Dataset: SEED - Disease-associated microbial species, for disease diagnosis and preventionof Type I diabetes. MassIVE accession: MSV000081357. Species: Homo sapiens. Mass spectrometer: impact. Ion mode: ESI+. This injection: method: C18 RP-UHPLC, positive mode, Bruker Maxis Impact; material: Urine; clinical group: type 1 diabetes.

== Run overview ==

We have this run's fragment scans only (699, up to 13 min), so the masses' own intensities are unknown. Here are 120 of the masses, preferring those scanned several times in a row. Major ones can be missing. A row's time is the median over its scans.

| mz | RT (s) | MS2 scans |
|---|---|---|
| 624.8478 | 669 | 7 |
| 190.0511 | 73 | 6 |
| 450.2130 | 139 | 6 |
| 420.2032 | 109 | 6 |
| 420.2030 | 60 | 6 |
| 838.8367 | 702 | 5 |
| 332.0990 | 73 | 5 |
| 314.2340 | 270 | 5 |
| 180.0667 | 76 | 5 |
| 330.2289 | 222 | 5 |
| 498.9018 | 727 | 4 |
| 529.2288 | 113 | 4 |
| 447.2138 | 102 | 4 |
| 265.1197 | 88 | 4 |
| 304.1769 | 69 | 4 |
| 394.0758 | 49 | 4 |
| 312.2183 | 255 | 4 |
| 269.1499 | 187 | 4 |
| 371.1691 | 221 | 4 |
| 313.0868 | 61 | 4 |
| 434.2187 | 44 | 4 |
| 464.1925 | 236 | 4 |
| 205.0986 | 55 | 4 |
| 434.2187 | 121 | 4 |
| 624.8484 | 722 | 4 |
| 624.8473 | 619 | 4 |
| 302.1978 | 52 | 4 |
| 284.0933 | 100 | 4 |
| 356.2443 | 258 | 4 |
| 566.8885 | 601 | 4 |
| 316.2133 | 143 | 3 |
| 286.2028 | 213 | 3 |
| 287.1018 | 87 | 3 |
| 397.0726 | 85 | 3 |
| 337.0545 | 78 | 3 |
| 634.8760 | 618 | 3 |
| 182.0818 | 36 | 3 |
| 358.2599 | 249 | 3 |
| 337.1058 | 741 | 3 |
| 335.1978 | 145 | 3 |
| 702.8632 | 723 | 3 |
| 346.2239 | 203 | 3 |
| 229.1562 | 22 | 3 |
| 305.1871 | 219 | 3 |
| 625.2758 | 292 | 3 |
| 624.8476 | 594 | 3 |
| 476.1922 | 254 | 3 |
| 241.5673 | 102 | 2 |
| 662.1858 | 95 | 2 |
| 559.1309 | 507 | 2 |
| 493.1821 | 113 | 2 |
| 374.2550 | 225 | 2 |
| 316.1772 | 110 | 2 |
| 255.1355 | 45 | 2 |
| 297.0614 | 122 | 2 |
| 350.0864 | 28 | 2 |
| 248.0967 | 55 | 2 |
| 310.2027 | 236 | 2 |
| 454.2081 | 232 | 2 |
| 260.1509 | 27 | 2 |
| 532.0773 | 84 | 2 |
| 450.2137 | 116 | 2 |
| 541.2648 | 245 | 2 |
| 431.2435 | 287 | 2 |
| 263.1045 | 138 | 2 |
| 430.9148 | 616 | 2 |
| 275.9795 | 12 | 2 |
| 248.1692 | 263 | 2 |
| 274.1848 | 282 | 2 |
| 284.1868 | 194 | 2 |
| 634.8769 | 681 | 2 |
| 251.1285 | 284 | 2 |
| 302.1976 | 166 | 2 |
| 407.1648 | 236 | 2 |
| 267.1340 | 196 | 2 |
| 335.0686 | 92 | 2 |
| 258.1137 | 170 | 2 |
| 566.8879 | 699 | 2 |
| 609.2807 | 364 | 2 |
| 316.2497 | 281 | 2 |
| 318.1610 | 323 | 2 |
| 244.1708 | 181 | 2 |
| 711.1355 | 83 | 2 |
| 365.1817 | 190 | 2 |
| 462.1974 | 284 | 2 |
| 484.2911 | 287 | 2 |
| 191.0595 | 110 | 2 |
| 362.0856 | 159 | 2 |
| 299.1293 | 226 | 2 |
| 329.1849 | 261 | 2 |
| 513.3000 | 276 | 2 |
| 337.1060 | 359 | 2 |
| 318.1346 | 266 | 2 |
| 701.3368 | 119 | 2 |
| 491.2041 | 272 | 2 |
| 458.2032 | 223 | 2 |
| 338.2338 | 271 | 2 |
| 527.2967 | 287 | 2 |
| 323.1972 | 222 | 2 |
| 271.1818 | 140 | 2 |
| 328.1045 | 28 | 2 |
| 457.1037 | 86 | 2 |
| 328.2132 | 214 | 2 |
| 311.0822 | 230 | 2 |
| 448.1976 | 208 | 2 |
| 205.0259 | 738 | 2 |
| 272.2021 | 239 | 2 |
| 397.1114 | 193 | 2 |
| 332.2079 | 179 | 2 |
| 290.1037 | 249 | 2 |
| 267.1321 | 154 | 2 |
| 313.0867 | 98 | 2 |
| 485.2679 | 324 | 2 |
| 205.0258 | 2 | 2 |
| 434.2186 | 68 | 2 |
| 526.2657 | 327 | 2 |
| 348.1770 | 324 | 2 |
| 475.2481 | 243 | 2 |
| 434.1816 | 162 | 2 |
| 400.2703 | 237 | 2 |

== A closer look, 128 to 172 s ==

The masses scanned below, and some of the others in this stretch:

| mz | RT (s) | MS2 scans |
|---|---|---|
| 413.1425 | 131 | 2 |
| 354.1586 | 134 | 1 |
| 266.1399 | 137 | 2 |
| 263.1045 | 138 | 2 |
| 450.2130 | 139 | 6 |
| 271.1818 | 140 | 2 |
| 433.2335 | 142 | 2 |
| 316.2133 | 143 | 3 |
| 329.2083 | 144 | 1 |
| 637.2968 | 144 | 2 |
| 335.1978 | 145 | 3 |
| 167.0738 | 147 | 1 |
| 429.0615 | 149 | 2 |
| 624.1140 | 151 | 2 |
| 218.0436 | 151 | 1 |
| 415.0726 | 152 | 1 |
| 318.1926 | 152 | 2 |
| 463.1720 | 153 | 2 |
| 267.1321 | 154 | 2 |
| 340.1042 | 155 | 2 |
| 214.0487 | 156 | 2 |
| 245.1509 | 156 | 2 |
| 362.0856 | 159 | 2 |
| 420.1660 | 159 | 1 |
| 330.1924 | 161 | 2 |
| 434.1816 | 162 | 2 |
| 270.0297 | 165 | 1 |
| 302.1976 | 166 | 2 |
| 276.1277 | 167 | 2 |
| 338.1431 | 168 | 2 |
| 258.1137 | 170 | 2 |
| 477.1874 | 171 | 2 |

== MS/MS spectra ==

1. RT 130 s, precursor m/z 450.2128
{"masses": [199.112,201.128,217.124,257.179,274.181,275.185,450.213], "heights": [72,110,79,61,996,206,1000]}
Fragment formulas: 274.181 C17H24NO2+, 217.124 C14H17O2+, 201.128 C14H17O+, 199.112 C14H15O+. Ion C23H32NO8+, likely [M+H]+ of C23H31NO8; structure open. Estimated probability 0.83.
Ranked candidates for C23H31NO8 [M+H]+:
C[N+]1([O-])CCC23CCCCC2C1Cc1ccc(OC2OC(C(=O)O)C(O)C(O)C2O)cc13 (in silico): 0.11
CN1CCC23CCCCC2C1C(O)c1ccc(OC2OC(C(=O)O)C(O)C(O)C2O)cc13: 0.11
something else: 0.78

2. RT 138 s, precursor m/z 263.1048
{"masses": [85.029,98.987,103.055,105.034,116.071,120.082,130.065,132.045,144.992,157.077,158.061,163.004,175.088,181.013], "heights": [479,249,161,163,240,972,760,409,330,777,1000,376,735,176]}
Peaks explained: 158.061 C10H8NO+, 157.077 C10H9N2+, 130.065 C9H8N+, 120.082 C8H10N+. Ion C13H15N2O4+, likely [M+H]+ of C13H14N2O4; structure open. Estimated probability 0.98.

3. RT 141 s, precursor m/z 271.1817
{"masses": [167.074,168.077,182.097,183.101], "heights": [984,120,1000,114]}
[M+H]+ of C17H22N2O; probably Doxylamine, CN(C)CCOC(C)(c1ccccc1)c1ccccn1 or a near isomer. Estimated probability 0.77.
Ranked candidates for C17H22N2O [M+H]+:
Doxylamine, CN(C)CCOC(C)(c1ccccc1)c1ccccn1: 0.45
something else: 0.55

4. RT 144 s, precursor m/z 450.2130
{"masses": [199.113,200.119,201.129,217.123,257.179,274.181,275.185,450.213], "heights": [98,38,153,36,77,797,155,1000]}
Assigned product ions: 274.181 C17H24NO2+, 217.123 C14H17O2+, 201.129 C14H17O+, 199.113 C14H15O+. Ion C23H32NO8+, likely [M+H]+ of C23H31NO8; structure open. Estimated probability 0.83.
Ranked candidates for C23H31NO8 [M+H]+:
C[N+]1([O-])CCC23CCCCC2C1Cc1ccc(OC2OC(C(=O)O)C(O)C(O)C2O)cc13 (in silico): 0.11
CN1CCC23CCCCC2C1C(O)c1ccc(OC2OC(C(=O)O)C(O)C(O)C2O)cc13: 0.11
something else: 0.78

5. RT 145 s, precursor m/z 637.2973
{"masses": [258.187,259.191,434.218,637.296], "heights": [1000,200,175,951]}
Fragment formulas: 434.218 C23H32NO7+, 258.187 C17H24NO+. Ion C31H45N2O12+, likely [M+H]+ of C31H44N2O12; structure open. Estimated probability 0.99.

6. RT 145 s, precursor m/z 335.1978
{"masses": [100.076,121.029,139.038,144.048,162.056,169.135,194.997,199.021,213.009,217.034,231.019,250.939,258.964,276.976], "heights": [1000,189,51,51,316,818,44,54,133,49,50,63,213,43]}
Tentative composition C18H27N2O4+. This scan alone may not settle the call. Estimated probability 0.84.

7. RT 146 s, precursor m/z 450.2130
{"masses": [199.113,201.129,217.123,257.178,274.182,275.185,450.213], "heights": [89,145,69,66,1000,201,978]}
Fragment formulas: 274.182 C17H24NO2+, 217.123 C14H17O2+, 201.129 C14H17O+, 199.113 C14H15O+. Ion C23H32NO8+, likely [M+H]+ of C23H31NO8; structure open. Estimated probability 0.83.
Ranked candidates for C23H31NO8 [M+H]+:
C[N+]1([O-])CCC23CCCCC2C1Cc1ccc(OC2OC(C(=O)O)C(O)C(O)C2O)cc13 (in silico): 0.11
CN1CCC23CCCCC2C1C(O)c1ccc(OC2OC(C(=O)O)C(O)C(O)C2O)cc13: 0.11
something else: 0.78

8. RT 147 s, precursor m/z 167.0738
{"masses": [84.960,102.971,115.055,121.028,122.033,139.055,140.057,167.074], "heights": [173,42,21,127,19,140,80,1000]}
Reads as calcium adduct ion (CaC6H13N3+). Estimated probability 0.58.

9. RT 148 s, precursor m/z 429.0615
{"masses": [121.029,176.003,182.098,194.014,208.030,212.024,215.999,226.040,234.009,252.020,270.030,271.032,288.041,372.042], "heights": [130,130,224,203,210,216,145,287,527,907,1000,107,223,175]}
Candidate ion formulas, none certain: C16H17N2O10S+, score 0.14. Losses from the precursor: C2H8NO4P to 288.041.

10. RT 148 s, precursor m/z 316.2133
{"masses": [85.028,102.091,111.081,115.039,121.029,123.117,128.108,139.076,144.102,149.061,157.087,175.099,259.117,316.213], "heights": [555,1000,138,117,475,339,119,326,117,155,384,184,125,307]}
Lipid: CAR 9:1;O (C16H29NO5, [M+H]+).

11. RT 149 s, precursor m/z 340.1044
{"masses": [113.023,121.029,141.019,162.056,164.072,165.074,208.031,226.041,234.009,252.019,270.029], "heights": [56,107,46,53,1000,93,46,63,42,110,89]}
The ion is C15H18NO8+. This scan alone may not settle the call. Estimated probability 0.92.
Ranked candidates for C15H17NO8 [M+H]+:
C=CC(=O)Nc1ccc(OC2OC(C(=O)O)C(O)C(O)C2O)cc1: 0.04
6-Hydroxy-5-methoxyindole glucuronide, COc1cc2cc[nH]c2cc1OC1OC(C(=O)O)C(O)C(O)C1O: 0.04
5-Hydroxy-6-methoxyindole glucuronide, COc1cc2[nH]ccc2cc1OC1OC(C(=O)O)C(O)C(O)C1O: 0.03
something else: 0.89

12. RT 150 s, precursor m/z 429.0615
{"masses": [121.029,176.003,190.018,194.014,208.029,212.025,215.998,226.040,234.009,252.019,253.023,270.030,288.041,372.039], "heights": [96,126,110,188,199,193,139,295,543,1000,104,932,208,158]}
Candidate ion formulas, none certain: C16H17N2O10S+, score 0.20. Losses from the precursor: C2H8NO4P to 288.041.

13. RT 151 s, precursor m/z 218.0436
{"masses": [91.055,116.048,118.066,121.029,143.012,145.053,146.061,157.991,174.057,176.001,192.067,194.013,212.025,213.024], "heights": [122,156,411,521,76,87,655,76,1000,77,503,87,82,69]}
Tentative composition C9H9NNaO4+. Estimated probability 0.53.

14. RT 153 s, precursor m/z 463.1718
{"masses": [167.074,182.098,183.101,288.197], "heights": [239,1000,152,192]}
Unknown.

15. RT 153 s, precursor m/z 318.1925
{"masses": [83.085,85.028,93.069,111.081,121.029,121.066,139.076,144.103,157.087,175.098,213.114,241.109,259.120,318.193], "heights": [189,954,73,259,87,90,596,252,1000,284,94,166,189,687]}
Fragments: 175.098 C8H15O4+, 157.087 C8H13O3+, 139.076 C8H11O2+, 85.028 C4H5O2+. Fragments are those of a acylcarnitine. Mass fits CAR 8:1;O2, C15H27NO6, as [M+H]+.

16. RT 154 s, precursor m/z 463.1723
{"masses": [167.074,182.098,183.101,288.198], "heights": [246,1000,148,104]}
No confident match or formula.

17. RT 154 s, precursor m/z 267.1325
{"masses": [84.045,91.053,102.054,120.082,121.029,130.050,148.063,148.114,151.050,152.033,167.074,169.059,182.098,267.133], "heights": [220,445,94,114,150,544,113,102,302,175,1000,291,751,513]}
The ion is C11H20N2NaO4+. This scan alone may not settle the call.

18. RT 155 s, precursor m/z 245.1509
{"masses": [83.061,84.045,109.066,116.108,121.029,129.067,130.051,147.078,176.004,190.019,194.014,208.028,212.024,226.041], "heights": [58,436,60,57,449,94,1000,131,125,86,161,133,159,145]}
[M+H]+ of C11H20N2O4; probably hexanoylglutamine, CCCCCC(=O)NC(CCC(N)=O)C(=O)O or a near isomer. Estimated probability 0.77.
Ranked candidates for C11H20N2O4 [M+H]+:
hexanoylglutamine, CCCCCC(=O)NC(CCC(N)=O)C(=O)O: 0.18
isocaproylglutamine, CC(C)CCC(=O)NC(CCC(N)=O)C(=O)O: 0.05
something else: 0.77

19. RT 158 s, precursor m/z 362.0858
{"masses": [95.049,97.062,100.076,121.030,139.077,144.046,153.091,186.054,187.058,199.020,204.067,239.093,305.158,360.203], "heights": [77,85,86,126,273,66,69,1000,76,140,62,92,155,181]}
Ion C15H17NNaO8+, likely [M+Na]+ of C15H17NO8; structure open. This ion alone may not settle the call. Estimated probability 0.74.

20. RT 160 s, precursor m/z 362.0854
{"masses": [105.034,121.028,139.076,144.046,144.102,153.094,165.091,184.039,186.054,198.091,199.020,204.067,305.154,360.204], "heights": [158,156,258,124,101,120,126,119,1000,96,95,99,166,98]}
Ion C15H17NNaO8+, likely [M+Na]+ of C15H17NO8; structure open. This ion alone may not settle the call. Estimated probability 0.79.

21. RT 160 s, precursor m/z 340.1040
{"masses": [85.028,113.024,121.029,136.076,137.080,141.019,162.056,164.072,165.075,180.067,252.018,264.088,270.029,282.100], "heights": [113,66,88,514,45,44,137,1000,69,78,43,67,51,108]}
Appears at about the same time as scan 19, and the two masses fit one molecule, C15H17NO8, as [M+Na]+ there and [M+H]+ here. The ion is then C15H18NO8+.
Ranked candidates for C15H17NO8 [M+H]+:
C=CC(=O)Nc1ccc(OC2OC(C(=O)O)C(O)C(O)C2O)cc1: 0.05
6-Hydroxy-5-methoxyindole glucuronide, COc1cc2cc[nH]c2cc1OC1OC(C(=O)O)C(O)C(O)C1O: 0.05
5-Hydroxy-6-methoxyindole glucuronide, COc1cc2[nH]ccc2cc1OC1OC(C(=O)O)C(O)C(O)C1O: 0.04
something else: 0.86

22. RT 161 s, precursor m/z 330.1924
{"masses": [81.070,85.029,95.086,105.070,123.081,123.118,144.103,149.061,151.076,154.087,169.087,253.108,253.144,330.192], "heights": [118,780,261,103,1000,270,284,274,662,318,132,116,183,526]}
Fragment formulas: 123.081 C8H11O+, 85.029 C4H5O2+. CAR 9:2;O2, C16H27NO6, [M+H]+; acylcarnitine by its class-specific fragments.

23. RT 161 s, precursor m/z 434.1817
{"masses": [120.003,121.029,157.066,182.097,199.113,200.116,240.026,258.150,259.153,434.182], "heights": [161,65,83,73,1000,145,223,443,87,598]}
Losses from the precursor: C6H8O6 to 258.150.

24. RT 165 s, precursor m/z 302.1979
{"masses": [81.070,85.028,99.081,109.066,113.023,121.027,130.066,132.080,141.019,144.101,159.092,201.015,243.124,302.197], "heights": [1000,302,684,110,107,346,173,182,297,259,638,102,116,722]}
Tentative composition C15H28NO5+. Estimated probability 0.87.

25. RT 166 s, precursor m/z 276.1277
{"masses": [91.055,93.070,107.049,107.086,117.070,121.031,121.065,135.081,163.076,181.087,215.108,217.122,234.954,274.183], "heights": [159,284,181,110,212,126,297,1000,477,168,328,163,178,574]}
Tentative composition C12H22NO4S+. Estimated probability 0.66.

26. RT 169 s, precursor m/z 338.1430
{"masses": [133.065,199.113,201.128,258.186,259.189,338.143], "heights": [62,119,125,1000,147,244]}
Assigned ions: 258.186 C17H24NO+, 201.128 C14H17O+. Ion C17H24NO4S+, likely [M+H]+ of C17H23NO4S; structure open. Estimated probability 0.97.
Ranked candidates for C17H23NO4S [M+H]+:
CN1CCC23CCCCC2C1Cc1ccc(OS(=O)(=O)O)cc13 (in silico): 0.15
something else: 0.85

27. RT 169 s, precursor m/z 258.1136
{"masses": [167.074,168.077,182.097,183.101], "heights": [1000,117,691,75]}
Ion C15H16NO3+, likely [M+H]+ of C15H15NO3; structure open. Estimated probability 0.90.
Ranked candidates for C15H15NO3 [M+H]+:
2-(1-phenyl-1-pyridin-2-ylethoxy)acetic acid, CC(OCC(=O)O)(c1ccccc1)c1ccccn1: 0.16
something else: 0.84

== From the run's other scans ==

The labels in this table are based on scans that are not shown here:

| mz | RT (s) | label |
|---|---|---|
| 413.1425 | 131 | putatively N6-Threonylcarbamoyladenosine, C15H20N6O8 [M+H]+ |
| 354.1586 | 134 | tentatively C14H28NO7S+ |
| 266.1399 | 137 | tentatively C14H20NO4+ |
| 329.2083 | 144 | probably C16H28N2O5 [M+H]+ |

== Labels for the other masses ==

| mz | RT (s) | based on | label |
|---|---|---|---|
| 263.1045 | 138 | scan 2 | probably C13H14N2O4 [M+H]+ |
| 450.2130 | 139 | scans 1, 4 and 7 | probably C23H31NO8 [M+H]+ |
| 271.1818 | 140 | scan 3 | likely Doxylamine or an isomer, C17H22N2O [M+H]+ |
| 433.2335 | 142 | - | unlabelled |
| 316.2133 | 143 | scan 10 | CAR 9:1;O, C16H29NO5 [M+H]+ |
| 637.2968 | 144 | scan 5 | probably C31H44N2O12 [M+H]+ |
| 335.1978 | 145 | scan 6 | tentatively C18H27N2O4+ |
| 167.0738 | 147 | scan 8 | probably a calcium adduct ion |
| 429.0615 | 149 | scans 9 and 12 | unlabelled |
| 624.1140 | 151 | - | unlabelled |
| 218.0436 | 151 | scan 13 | tentatively C9H9NNaO4+ |
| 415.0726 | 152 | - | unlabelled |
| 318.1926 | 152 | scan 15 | CAR 8:1;O2, C15H27NO6 [M+H]+ |
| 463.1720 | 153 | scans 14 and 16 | unlabelled |
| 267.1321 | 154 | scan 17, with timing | probably [M+Na]+ of the molecule that gives 245.1509 (likely hexanoylglutamine or an isomer) |
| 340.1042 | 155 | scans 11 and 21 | probably C15H17NO8 [M+H]+ |
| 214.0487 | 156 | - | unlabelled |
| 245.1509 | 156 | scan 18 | likely hexanoylglutamine or an isomer, C11H20N2O4 [M+H]+ |
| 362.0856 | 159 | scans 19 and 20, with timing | probably [M+Na]+ of the molecule that gives 340.1042 (C15H17NO8) |
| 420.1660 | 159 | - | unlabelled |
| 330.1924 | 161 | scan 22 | CAR 9:2;O2, C16H27NO6 [M+H]+ |
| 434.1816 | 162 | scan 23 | unlabelled |
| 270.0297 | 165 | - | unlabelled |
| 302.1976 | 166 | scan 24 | tentatively C15H28NO5+ |
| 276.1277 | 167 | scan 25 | tentatively C12H22NO4S+ |
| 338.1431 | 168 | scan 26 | probably C17H23NO4S [M+H]+ |
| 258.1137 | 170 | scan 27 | probably C15H15NO3 [M+H]+ |
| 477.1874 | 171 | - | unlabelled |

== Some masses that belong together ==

- At 155 s, 2 masses probably come from one molecule, C15H17NO8: 340.1042 [M+H]+ and 362.0856 [M+Na]+.
- At 156 s, 2 masses probably come from one molecule, likely hexanoylglutamine or an isomer (C11H20N2O4): 245.1509 [M+H]+ and 267.1321 [M+Na]+.